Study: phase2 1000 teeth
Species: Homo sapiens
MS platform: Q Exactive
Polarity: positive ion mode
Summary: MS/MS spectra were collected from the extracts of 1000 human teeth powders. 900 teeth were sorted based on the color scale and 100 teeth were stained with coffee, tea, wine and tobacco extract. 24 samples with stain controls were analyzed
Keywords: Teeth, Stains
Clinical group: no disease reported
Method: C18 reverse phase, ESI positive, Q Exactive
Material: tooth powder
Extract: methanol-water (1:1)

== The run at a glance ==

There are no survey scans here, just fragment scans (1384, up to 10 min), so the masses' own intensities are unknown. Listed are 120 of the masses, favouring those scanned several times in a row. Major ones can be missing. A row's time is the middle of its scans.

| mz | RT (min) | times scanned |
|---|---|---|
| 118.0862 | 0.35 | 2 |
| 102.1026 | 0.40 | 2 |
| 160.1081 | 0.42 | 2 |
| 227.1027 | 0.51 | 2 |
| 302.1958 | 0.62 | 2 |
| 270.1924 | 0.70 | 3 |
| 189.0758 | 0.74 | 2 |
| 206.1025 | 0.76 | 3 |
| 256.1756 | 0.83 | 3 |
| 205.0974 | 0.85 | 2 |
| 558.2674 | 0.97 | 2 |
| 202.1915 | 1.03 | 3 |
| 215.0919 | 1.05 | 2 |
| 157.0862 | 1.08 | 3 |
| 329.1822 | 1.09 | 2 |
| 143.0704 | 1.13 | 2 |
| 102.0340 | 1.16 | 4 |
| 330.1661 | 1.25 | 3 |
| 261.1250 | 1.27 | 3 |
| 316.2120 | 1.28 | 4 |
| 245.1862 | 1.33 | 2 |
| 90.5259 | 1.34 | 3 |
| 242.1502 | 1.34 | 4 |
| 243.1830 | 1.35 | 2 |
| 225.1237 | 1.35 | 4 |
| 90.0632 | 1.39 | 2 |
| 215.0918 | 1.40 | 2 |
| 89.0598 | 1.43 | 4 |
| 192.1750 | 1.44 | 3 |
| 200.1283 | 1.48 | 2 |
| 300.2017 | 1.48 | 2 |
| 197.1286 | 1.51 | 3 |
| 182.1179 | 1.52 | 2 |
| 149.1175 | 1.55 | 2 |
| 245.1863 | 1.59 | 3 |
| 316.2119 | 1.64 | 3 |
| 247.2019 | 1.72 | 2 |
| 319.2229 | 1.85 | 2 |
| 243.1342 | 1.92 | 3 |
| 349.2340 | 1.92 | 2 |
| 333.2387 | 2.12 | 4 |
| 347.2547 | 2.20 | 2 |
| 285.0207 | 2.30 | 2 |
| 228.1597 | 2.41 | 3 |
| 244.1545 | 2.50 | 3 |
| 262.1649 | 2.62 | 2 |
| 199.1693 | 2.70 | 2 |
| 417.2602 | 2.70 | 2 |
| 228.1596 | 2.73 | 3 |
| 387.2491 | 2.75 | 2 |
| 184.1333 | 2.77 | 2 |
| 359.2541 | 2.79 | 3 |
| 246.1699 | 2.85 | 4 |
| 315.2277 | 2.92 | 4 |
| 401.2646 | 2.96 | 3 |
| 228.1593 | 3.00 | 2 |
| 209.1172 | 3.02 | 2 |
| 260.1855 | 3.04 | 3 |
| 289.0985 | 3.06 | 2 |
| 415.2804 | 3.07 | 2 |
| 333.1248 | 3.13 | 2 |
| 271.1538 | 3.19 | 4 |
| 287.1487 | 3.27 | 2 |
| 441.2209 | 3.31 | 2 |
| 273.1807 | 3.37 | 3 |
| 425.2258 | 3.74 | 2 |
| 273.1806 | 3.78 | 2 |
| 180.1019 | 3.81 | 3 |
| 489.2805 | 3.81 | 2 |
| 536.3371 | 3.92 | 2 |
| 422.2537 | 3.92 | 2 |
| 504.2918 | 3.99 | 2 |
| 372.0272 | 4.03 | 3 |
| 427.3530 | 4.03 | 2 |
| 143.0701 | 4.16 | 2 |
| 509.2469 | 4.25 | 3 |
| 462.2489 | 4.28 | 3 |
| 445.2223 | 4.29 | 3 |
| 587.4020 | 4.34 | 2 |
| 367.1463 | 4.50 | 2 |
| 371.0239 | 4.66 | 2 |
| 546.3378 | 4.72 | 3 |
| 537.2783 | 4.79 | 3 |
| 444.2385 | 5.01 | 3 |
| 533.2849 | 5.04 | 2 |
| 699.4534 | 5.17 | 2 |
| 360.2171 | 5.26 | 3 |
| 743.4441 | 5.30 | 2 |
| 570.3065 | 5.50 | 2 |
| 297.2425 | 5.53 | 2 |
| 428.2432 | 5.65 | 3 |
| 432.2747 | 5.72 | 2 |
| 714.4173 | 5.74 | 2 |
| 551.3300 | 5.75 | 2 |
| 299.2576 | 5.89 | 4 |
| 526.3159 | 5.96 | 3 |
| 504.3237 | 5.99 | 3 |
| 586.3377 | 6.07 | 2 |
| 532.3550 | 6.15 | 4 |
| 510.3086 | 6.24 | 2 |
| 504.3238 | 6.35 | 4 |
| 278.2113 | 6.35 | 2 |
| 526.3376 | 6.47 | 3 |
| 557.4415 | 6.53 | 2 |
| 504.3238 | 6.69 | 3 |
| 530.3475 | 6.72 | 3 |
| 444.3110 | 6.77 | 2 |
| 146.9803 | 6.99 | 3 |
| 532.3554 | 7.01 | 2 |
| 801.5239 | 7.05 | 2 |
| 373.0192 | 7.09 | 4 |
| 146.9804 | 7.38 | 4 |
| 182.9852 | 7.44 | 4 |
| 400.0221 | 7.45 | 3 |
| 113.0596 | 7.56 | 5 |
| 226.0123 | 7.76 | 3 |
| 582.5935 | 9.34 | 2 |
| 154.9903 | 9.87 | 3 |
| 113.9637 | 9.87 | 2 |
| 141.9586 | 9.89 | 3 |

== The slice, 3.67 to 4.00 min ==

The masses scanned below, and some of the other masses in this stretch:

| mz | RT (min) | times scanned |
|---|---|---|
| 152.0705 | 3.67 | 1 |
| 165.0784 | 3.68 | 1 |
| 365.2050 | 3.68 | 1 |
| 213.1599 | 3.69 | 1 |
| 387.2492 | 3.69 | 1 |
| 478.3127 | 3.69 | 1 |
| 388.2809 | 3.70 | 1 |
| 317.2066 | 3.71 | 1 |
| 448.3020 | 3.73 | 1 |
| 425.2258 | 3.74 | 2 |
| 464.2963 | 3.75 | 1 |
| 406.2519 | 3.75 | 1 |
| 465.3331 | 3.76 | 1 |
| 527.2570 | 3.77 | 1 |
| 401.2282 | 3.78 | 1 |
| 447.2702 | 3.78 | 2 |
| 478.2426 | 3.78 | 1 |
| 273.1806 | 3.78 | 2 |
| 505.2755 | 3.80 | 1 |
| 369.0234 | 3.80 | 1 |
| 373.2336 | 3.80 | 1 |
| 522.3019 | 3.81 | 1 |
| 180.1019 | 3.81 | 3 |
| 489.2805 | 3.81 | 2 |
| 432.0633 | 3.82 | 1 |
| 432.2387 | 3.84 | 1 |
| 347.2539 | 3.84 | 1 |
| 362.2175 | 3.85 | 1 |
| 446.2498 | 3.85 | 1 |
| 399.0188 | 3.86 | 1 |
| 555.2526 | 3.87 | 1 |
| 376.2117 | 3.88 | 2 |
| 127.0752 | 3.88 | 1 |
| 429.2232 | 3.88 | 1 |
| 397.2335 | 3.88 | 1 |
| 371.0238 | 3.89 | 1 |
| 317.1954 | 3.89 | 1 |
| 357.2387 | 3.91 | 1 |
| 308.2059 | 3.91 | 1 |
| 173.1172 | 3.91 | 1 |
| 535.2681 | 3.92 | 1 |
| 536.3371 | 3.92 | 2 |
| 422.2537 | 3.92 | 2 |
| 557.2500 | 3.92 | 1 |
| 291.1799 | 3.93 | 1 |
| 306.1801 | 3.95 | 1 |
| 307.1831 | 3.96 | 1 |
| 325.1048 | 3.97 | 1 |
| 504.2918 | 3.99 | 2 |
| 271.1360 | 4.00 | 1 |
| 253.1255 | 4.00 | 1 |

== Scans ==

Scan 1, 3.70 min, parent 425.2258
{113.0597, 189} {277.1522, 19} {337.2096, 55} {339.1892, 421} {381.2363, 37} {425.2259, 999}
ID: Likely formula C19H34N2O7 ([M+Na]+, ion C19H34N2NaO7+). Class: Carboxylic acids and derivatives.
Possible structures for C19H34N2O7 [M+Na]+ (probability): C=C(C)C(=O)OCCOC(=O)NCC(C)(C)CC(C)CCNC(=O)OCCO 0.11 | C=C(C)C(=O)OCCOC(=O)NCCC(C)CC(C)(C)CNC(=O)OCCO 0.09 | C=C(C)C(=O)OCCOC(=O)NCC(C)CC(C)(C)CCNC(=O)OCCO (in silico) 0.07 | C=C(C)C(=O)OCCOC(=O)NCCC(C)(C)CC(C)CNC(=O)OCCO (in silico) 0.06 | none of these 0.67
Assigned peaks: 425.2259: C19H34N2NaO7+ precursor | 381.2363: C18H34N2NaO5+ loss of CO2 | 339.1892: C15H28N2NaO5+ loss of C4H6O2 | 337.2096: C16H30N2NaO4+ loss of C3H4O3 | 277.1522: C13H22N2NaO3+ loss of C6H12O4 | 113.0597: C6H9O2+

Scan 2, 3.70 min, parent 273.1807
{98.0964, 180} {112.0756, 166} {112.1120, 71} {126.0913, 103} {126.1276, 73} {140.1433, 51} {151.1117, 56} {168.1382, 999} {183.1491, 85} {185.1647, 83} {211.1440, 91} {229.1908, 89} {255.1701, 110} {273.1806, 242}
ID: Ion formula C13H25N2O4+; adduct and structure open.
Assigned peaks: 273.1806: C13H25N2O4+ precursor | 255.1701: C13H23N2O3+ loss of H2O | 229.1908: C12H25N2O2+ loss of CO2 | 211.1440: C11H19N2O2+ loss of C2H6O2 | 185.1647: C10H21N2O+ loss of C3H4O3 | 183.1491: C10H19N2O+ loss of C3H6O3 | 168.1382: C10H18NO+ loss of C3H7NO3 | 151.1117: C10H15O+ loss of C3H10N2O3 | 140.1433: C9H18N+ loss of C4H7NO4 | 126.1276: C8H16N+ loss of C5H9NO4 | 126.0913: C7H12NO+ loss of C6H13NO3 | 112.1120: C7H14N+ loss of C6H11NO4 | 112.0756: C6H10NO+ loss of C7H15NO3 | 98.0964: C6H12N+ loss of C7H13NO4

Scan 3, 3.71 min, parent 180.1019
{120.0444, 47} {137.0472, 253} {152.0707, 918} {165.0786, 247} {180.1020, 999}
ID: Ion formula C10H14NO2+; adduct and structure open.
Assigned peaks: 180.1020: C10H14NO2+ precursor | 165.0786: C9H11NO2+• | 152.0707: C8H10NO2+ loss of C2H4 | 137.0472: C7H7NO2+• | 120.0444: C7H6NO+ loss of C3H8O

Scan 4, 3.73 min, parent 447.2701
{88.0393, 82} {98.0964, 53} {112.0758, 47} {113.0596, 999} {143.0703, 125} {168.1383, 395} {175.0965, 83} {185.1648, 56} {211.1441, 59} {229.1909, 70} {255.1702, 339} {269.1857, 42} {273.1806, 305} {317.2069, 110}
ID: Best ion formula, uncertain: C21H39N2O8+.
Assigned peaks: 317.2069: C15H29N2O5+ loss of C6H10O3 | 273.1806: C13H25N2O4+ loss of C8H14O4 | 269.1857: C14H25N2O3+ loss of C7H14O5 | 255.1702: C13H23N2O3+ loss of C8H16O5 | 229.1909: C12H25N2O2+ | 211.1441: C11H19N2O2+ | 185.1648: C10H21N2O+ | 175.0965: C8H15O4+ | 168.1383: C10H18NO+ | 143.0703: C7H11O3+ | 113.0596: C6H9O2+ | 112.0758: C6H10NO+ | 98.0964: C6H12N+ | 88.0393: C3H6NO2+

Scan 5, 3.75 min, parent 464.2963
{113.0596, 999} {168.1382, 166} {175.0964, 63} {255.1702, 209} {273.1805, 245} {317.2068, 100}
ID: Tentative formulas, best first: C21H42N3O8+, score 0.11. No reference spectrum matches.

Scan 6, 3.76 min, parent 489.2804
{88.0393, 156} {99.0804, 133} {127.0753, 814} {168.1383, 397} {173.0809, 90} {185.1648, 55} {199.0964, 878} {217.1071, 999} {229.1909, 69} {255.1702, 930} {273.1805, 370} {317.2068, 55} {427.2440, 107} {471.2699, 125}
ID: Likely formula C23H40N2O9 ([M+H]+, ion C23H41N2O9+).
Assigned peaks: 471.2699: C23H39N2O8+ loss of H2O | 427.2440: C21H35N2O7+ loss of C2H6O2 | 317.2068: C15H29N2O5+ loss of C8H12O4 | 273.1805: C13H25N2O4+ | 255.1702: C13H23N2O3+ | 229.1909: C12H25N2O2+ | 217.1071: C10H17O5+ | 199.0964: C10H15O4+ | 185.1648: C10H21N2O+ | 173.0809: C8H13O4+ | 168.1383: C10H18NO+ | 127.0753: C7H11O2+ | 99.0804: C6H11O+ | 88.0393: C3H6NO2+

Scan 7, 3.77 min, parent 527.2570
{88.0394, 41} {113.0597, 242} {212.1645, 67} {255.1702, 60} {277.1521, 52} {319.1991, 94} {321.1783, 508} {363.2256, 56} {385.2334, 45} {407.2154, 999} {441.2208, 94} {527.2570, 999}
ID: Likely formula C23H40N2O10 ([M+Na]+, ion C23H40N2NaO10+). This ion alone may not settle the call.
Assigned peaks: 527.2570: C23H40N2NaO10+ precursor | 441.2208: C19H34N2NaO8+ loss of C4H6O2 | 407.2154: C19H32N2NaO6+ loss of C4H8O4 | 363.2256: C18H32N2NaO4+ loss of C5H8O6 | 321.1783: C15H26N2NaO4+ | 319.1991: C16H28N2NaO3+ | 277.1521: C13H22N2NaO3+ | 255.1702: C13H23N2O3+ | 212.1645: C12H22NO2+ | 113.0597: C6H9O2+ | 88.0394: C3H6NO2+

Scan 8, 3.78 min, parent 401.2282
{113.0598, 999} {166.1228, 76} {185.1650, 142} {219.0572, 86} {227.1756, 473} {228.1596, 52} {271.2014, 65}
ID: Tentative formulas, best first: C19H33N2O7+, score 0.36. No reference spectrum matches.

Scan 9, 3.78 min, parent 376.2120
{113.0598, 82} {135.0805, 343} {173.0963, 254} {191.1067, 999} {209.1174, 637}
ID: C21H26O5, seen as [M+NH4]+. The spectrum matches Bisphenol A (2,3-dihydroxypropyl) glycidyl ether, c1cc(OCC2CO2)ccc1C(C)(C)c1ccc(OCC(O)CO)cc1 (MSI level 2).
Assigned peaks: 209.1174: C12H17O3+ from *C(C)(C)c1ccc(OCC(O)CO)cc1 | 191.1067: C12H15O2+ from *C(C)(C)c1ccc(OCC2CO2)cc1 | 173.0963: C12H13O+ | 135.0805: C9H11O+

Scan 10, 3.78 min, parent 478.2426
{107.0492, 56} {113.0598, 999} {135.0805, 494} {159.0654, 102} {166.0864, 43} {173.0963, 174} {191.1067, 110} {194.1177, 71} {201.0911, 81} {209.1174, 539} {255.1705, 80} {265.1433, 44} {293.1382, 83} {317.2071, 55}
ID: Likely formula C25H32O8 ([M+NH4]+, ion C25H36NO8+).
Assigned peaks: 293.1382: C16H21O5+ loss of C9H15NO3 | 265.1433: C15H21O4+ | 209.1174: C12H17O3+ | 201.0911: C13H13O2+ | 194.1177: C11H16NO2+ | 191.1067: C12H15O2+ | 173.0963: C12H13O+ | 166.0864: C9H12NO2+ | 159.0654: C7H11O4+ | 135.0805: C9H11O+ | 113.0598: C6H9O2+ | 107.0492: C7H7O+

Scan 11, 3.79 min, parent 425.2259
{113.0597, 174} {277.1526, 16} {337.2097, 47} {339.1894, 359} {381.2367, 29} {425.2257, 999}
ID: Likely formula C19H34N2O7 ([M+Na]+, ion C19H34N2NaO7+).
Possible structures for C19H34N2O7 [M+Na]+ (probability): C=C(C)C(=O)OCCOC(=O)NCC(C)(C)CC(C)CCNC(=O)OCCO 0.11 | C=C(C)C(=O)OCCOC(=O)NCCC(C)CC(C)(C)CNC(=O)OCCO 0.09 | C=C(C)C(=O)OCCOC(=O)NCC(C)CC(C)(C)CCNC(=O)OCCO (in silico) 0.07 | C=C(C)C(=O)OCCOC(=O)NCCC(C)(C)CC(C)CNC(=O)OCCO (in silico) 0.06 | none of these 0.67
Assigned peaks: 425.2257: C19H34N2NaO7+ precursor | 381.2367: C18H34N2NaO5+ loss of CO2 | 339.1894: C15H28N2NaO5+ loss of C4H6O2 | 337.2097: C16H30N2NaO4+ loss of C3H4O3 | 277.1526: C13H22N2NaO3+ loss of C6H12O4 | 113.0597: C6H9O2+

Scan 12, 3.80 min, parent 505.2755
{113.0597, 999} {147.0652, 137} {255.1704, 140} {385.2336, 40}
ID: Elutes with scan 7, and together they fit one molecule, C23H40N2O10, as [M+Na]+ there and [M+H]+ here. The ion is then C23H41N2O10+.
Assigned peaks: 385.2336: C19H33N2O6+ loss of C4H8O4 | 255.1704: C13H23N2O3+ | 147.0652: C6H11O4+ | 113.0597: C6H9O2+

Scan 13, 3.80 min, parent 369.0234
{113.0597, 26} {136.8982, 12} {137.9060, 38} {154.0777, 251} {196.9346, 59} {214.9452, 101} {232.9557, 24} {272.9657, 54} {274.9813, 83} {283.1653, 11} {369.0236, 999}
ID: Reads as inorganic or metal-containing ion.

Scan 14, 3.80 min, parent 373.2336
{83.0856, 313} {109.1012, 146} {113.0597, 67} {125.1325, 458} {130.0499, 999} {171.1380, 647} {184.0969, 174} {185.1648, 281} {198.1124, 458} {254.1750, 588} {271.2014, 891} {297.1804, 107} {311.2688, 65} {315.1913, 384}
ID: Likely formula C18H32N2O6 ([M+H]+, ion C18H33N2O6+).
Assigned peaks: 315.1913: C15H27N2O5+ loss of C3H6O | 297.1804: C15H25N2O4+ loss of C3H8O2 | 271.2014: C14H27N2O3+ loss of C4H6O3 | 254.1750: C14H24NO3+ loss of C4H9NO3 | 198.1124: C10H16NO3+ loss of C8H17NO3 | 185.1648: C10H21N2O+ loss of C8H12O5 | 184.0969: C9H14NO3+ loss of C9H19NO3 | 171.1380: C10H19O2+ | 130.0499: C5H8NO3+ | 125.1325: C9H17+ | 113.0597: C6H9O2+ | 109.1012: C8H13+ | 83.0856: C6H11+

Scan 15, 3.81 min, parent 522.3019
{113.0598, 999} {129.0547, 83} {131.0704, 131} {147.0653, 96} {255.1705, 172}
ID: Appears at about the same time as scan 7, and the two masses fit one molecule, C23H40N2O10, as [M+Na]+ there and [M+NH4]+ here. So this ion is probably C23H44N3O10+.
Assigned peaks: 255.1705: C13H23N2O3+ | 147.0653: C6H11O4+ | 131.0704: C6H11O3+ | 129.0547: C6H9O3+ | 113.0598: C6H9O2+

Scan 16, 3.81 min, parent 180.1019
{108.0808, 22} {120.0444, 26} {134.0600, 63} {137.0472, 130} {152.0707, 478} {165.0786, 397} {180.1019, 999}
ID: [M+H]+ of C10H13NO2; best candidate, uncertain: ethyl 4-(methylamino)benzoate, CCOC(=O)c1ccc(NC)cc1.
Possible structures for C10H13NO2 [M+H]+ (probability): ethyl 4-(methylamino)benzoate, CCOC(=O)c1ccc(NC)cc1 0.61 | methyl 4-(dimethylamino)benzoate, COC(=O)c1ccc(N(C)C)cc1 0.04 | none of these 0.35
Assigned peaks: 180.1019: C10H14NO2+ precursor | 165.0786: C9H11NO2+• | 152.0707: C8H10NO2+ loss of C2H4 | 137.0472: C7H7NO2+• | 134.0600: C8H8NO+ loss of C2H6O | 120.0444: C7H6NO+ loss of C3H8O | 108.0808: C7H10N+ loss of C3H4O2

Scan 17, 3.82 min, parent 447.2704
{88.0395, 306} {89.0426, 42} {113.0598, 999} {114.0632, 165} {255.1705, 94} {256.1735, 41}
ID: Best ion formula, uncertain: C21H39N2O8+.
Assigned peaks: 255.1705: C13H23N2O3+ loss of C8H16O5 | 113.0598: C6H9O2+ | 88.0395: C3H6NO2+

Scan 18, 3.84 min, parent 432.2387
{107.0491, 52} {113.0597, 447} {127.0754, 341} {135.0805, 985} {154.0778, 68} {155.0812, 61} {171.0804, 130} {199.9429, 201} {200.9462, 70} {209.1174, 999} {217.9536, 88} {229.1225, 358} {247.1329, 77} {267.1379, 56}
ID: Likely formula C24H30O6 ([M+NH4]+, ion C24H34NO6+).
Assigned peaks: 267.1379: C18H19O2+ loss of C6H15NO4 | 247.1329: C15H19O3+ loss of C9H15NO3 | 229.1225: C15H17O2+ | 209.1174: C12H17O3+ | 171.0804: C12H11O+ | 135.0805: C9H11O+ | 127.0754: C7H11O2+ | 113.0597: C6H9O2+ | 107.0491: C7H7O+

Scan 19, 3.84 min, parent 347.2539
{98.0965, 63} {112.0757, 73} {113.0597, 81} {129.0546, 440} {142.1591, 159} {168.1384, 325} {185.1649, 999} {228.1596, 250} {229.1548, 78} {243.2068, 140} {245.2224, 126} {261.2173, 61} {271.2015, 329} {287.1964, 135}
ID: Likely formula C17H34N2O5 ([M+H]+, ion C17H35N2O5+).
Assigned peaks: 287.1964: C14H27N2O4+ loss of C3H8O | 271.2015: C14H27N2O3+ loss of C3H8O2 | 261.2173: C13H29N2O3+ loss of C4H6O2 | 245.2224: C13H29N2O2+ loss of C4H6O3 | 243.2068: C13H27N2O2+ loss of C4H8O3 | 229.1548: C11H21N2O3+ loss of C6H14O2 | 228.1596: C12H22NO3+ loss of C5H13NO2 | 185.1649: C10H21N2O+ loss of C7H14O4 | 168.1384: C10H18NO+ loss of C7H17NO4 | 142.1591: C9H20N+ | 129.0546: C6H9O3+ | 113.0597: C6H9O2+ | 112.0757: C6H10NO+ | 98.0965: C6H12N+

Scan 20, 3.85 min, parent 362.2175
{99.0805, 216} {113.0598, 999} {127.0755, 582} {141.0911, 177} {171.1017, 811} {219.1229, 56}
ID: Likely formula C17H28O7 ([M+NH4]+, ion C17H32NO7+).
Assigned peaks: 219.1229: C10H19O5+ loss of C7H13NO2 | 171.1017: C9H15O3+ loss of C8H17NO4 | 141.0911: C8H13O2+ | 127.0755: C7H11O2+ | 113.0598: C6H9O2+ | 99.0805: C6H11O+

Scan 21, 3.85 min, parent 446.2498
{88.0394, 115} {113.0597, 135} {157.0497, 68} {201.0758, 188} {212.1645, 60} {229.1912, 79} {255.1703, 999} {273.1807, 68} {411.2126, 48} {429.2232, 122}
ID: Ion formula C20H36N3O8+; adduct and structure open.
Assigned peaks: 429.2232: C20H33N2O8+ loss of NH3 | 411.2126: C20H31N2O7+ loss of H2O + NH3 | 273.1807: C13H25N2O4+ loss of C7H11NO4 | 255.1703: C13H23N2O3+ loss of C7H13NO5 | 229.1912: C12H25N2O2+ | 212.1645: C12H22NO2+ | 201.0758: C9H13O5+ | 157.0497: C7H9O4+ | 113.0597: C6H9O2+ | 88.0394: C3H6NO2+

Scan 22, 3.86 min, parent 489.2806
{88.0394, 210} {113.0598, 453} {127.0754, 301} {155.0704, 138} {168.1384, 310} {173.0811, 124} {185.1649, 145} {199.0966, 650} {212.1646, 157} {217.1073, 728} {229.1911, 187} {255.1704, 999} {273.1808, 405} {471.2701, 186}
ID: Likely formula C23H40N2O9 ([M+H]+, ion C23H41N2O9+).
Assigned peaks: 471.2701: C23H39N2O8+ loss of H2O | 273.1808: C13H25N2O4+ | 255.1704: C13H23N2O3+ | 229.1911: C12H25N2O2+ | 217.1073: C10H17O5+ | 212.1646: C12H22NO2+ | 199.0966: C10H15O4+ | 185.1649: C10H21N2O+ | 173.0811: C8H13O4+ | 168.1384: C10H18NO+ | 155.0704: C8H11O3+ | 127.0754: C7H11O2+ | 113.0598: C6H9O2+ | 88.0394: C3H6NO2+

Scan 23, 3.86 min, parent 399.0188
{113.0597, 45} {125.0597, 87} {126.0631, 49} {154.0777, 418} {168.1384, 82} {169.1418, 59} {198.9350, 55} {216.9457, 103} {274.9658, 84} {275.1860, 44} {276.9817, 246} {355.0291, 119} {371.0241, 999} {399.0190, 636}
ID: Neutral losses: CO to 371.0241, CO2 to 355.0291. Tentative formulas, best first: C15H11O13+, score 0.78. Assuming C15H11O13+: fragment formulas: 371.0241 C14H11O12+, 355.0291 C14H11O11+, 276.9817 C8H5O11+. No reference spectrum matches.

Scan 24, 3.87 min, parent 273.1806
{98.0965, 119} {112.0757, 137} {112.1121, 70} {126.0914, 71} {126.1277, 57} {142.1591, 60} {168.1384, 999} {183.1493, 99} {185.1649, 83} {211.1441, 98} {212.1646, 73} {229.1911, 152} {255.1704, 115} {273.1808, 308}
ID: Ion formula C13H25N2O4+; adduct and structure open.
Assigned peaks: 273.1808: C13H25N2O4+ precursor | 255.1704: C13H23N2O3+ loss of H2O | 229.1911: C12H25N2O2+ loss of CO2 | 212.1646: C12H22NO2+ loss of CH3NO2 | 211.1441: C11H19N2O2+ loss of C2H6O2 | 185.1649: C10H21N2O+ loss of C3H4O3 | 183.1493: C10H19N2O+ loss of C3H6O3 | 168.1384: C10H18NO+ loss of C3H7NO3 | 142.1591: C9H20N+ loss of C4H5NO4 | 126.1277: C8H16N+ loss of C5H9NO4 | 126.0914: C7H12NO+ loss of C6H13NO3 | 112.1121: C7H14N+ loss of C6H11NO4 | 112.0757: C6H10NO+ loss of C7H15NO3 | 98.0965: C6H12N+ loss of C7H13NO4

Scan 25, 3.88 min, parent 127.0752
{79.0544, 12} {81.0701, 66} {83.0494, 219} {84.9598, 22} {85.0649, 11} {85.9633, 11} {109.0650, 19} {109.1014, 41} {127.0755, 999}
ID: Ion formula C7H11O2+; adduct and structure open.
Assigned peaks: 127.0755: C7H11O2+ precursor | 109.0650: C7H9O+ loss of H2O | 85.0649: C5H9O+ loss of C2H2O | 83.0494: C5H7O+ loss of C2H4O | 81.0701: C6H9+ loss of CH2O2 | 79.0544: C6H7+ loss of CH4O2

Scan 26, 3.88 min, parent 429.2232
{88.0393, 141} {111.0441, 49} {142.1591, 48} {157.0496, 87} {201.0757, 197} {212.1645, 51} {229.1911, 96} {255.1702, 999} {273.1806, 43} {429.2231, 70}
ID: Likely formula C20H32N2O8 ([M+H]+, ion C20H33N2O8+).
Assigned peaks: 429.2231: C20H33N2O8+ precursor | 273.1806: C13H25N2O4+ loss of C7H8O4 | 255.1702: C13H23N2O3+ loss of C7H10O5 | 229.1911: C12H25N2O2+ | 212.1645: C12H22NO2+ | 201.0757: C9H13O5+ | 157.0496: C7H9O4+ | 142.1591: C9H20N+ | 111.0441: C6H7O2+ | 88.0393: C3H6NO2+

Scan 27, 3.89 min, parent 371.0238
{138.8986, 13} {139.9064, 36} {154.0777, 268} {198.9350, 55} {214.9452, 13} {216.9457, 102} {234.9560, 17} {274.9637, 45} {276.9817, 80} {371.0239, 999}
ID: Reads as inorganic or metal-containing ion.

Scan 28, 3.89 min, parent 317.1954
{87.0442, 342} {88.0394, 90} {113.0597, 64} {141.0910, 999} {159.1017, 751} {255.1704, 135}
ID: Best ion formula, uncertain: C16H29O6+.
Assigned peaks: 159.1017: C8H15O3+ loss of C8H14O3 | 141.0910: C8H13O2+ loss of C8H16O4 | 113.0597: C6H9O2+ | 87.0442: C4H7O2+

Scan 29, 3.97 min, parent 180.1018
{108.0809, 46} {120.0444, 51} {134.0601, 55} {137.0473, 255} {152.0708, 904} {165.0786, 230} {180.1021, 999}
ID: Ion formula C10H14NO2+; adduct and structure open.
Assigned peaks: 180.1021: C10H14NO2+ precursor | 165.0786: C9H11NO2+• | 152.0708: C8H10NO2+ loss of C2H4 | 137.0473: C7H7NO2+• | 134.0601: C8H8NO+ loss of C2H6O | 120.0444: C7H6NO+ loss of C3H8O | 108.0809: C7H10N+ loss of C3H4O2

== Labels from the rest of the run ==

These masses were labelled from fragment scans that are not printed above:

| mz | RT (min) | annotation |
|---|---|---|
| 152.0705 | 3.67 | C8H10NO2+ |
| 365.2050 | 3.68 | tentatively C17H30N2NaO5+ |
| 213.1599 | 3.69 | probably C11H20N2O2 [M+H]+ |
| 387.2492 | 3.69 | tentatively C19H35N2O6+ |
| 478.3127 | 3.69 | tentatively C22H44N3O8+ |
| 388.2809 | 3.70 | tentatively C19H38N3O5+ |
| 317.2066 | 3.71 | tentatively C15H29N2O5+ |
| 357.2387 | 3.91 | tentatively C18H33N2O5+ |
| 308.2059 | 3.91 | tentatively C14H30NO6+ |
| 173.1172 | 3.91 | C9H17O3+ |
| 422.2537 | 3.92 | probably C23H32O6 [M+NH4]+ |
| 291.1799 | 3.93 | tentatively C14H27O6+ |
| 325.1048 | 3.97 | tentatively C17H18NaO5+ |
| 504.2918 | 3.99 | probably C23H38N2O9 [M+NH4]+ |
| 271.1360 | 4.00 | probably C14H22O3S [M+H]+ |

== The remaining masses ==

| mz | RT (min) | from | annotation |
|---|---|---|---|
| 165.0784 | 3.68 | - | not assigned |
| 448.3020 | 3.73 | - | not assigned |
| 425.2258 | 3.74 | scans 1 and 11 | probably C19H34N2O7 [M+Na]+ |
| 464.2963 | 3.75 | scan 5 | not assigned |
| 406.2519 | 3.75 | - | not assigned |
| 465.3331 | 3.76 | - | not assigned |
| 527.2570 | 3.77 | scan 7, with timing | probably [M+Na]+ of the molecule that gives 505.2755 (C23H40N2O10) |
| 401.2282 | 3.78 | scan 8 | not assigned |
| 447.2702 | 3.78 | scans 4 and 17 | tentatively C21H39N2O8+ |
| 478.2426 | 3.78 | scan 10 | probably C25H32O8 [M+NH4]+ |
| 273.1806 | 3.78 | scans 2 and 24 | C13H25N2O4+ |
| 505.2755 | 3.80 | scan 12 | probably C23H40N2O10 [M+H]+ |
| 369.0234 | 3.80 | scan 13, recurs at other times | probably an inorganic or metal-containing ion (perhaps background, or a peak's tail) |
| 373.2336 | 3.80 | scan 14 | probably C18H32N2O6 [M+H]+ |
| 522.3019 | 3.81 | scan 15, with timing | probably [M+NH4]+ of the molecule that gives 505.2755 (C23H40N2O10) |
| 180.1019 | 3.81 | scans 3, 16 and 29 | tentatively ethyl 4-(methylamino)benzoate, C10H13NO2 [M+H]+ |
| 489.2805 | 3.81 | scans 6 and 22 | probably C23H40N2O9 [M+H]+ |
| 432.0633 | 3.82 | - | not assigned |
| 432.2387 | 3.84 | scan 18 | probably C24H30O6 [M+NH4]+ |
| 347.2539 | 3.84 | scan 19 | probably C17H34N2O5 [M+H]+ |
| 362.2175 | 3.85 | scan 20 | probably C17H28O7 [M+NH4]+ |
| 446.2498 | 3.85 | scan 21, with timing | probably [M+NH4]+ of the molecule that gives 429.2232 (C20H32N2O8) |
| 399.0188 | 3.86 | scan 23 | not assigned |
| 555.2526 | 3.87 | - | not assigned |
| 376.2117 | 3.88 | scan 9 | putatively Bisphenol A (2,3-dihydroxypropyl) glycidyl ether, C21H26O5 [M+NH4]+, usually a lab contaminant |
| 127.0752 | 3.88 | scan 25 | C7H11O2+ |
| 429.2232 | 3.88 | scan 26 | probably C20H32N2O8 [M+H]+ |
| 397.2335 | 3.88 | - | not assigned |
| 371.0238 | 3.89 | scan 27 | probably an inorganic or metal-containing ion |
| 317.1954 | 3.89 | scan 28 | tentatively C16H29O6+ |
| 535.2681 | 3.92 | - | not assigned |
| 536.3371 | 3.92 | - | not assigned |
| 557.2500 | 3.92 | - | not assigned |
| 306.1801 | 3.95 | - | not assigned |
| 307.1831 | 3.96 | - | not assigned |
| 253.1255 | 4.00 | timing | probably [M+H-H2O]+ of the molecule that gives 271.1360 (C14H22O3S) |

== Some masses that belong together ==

- At 3.80 min, 3 masses probably come from one molecule, C23H40N2O10: 505.2755 [M+H]+, 527.2570 [M+Na]+ and 522.3019 [M+NH4]+.
- At 3.88 min, 2 masses probably come from one molecule, C20H32N2O8: 429.2232 [M+H]+ and 446.2498 [M+NH4]+.
- At 4.00 min, 2 masses probably come from one molecule, C14H22O3S: 271.1360 [M+H]+ and 253.1255 [M+H-H2O]+.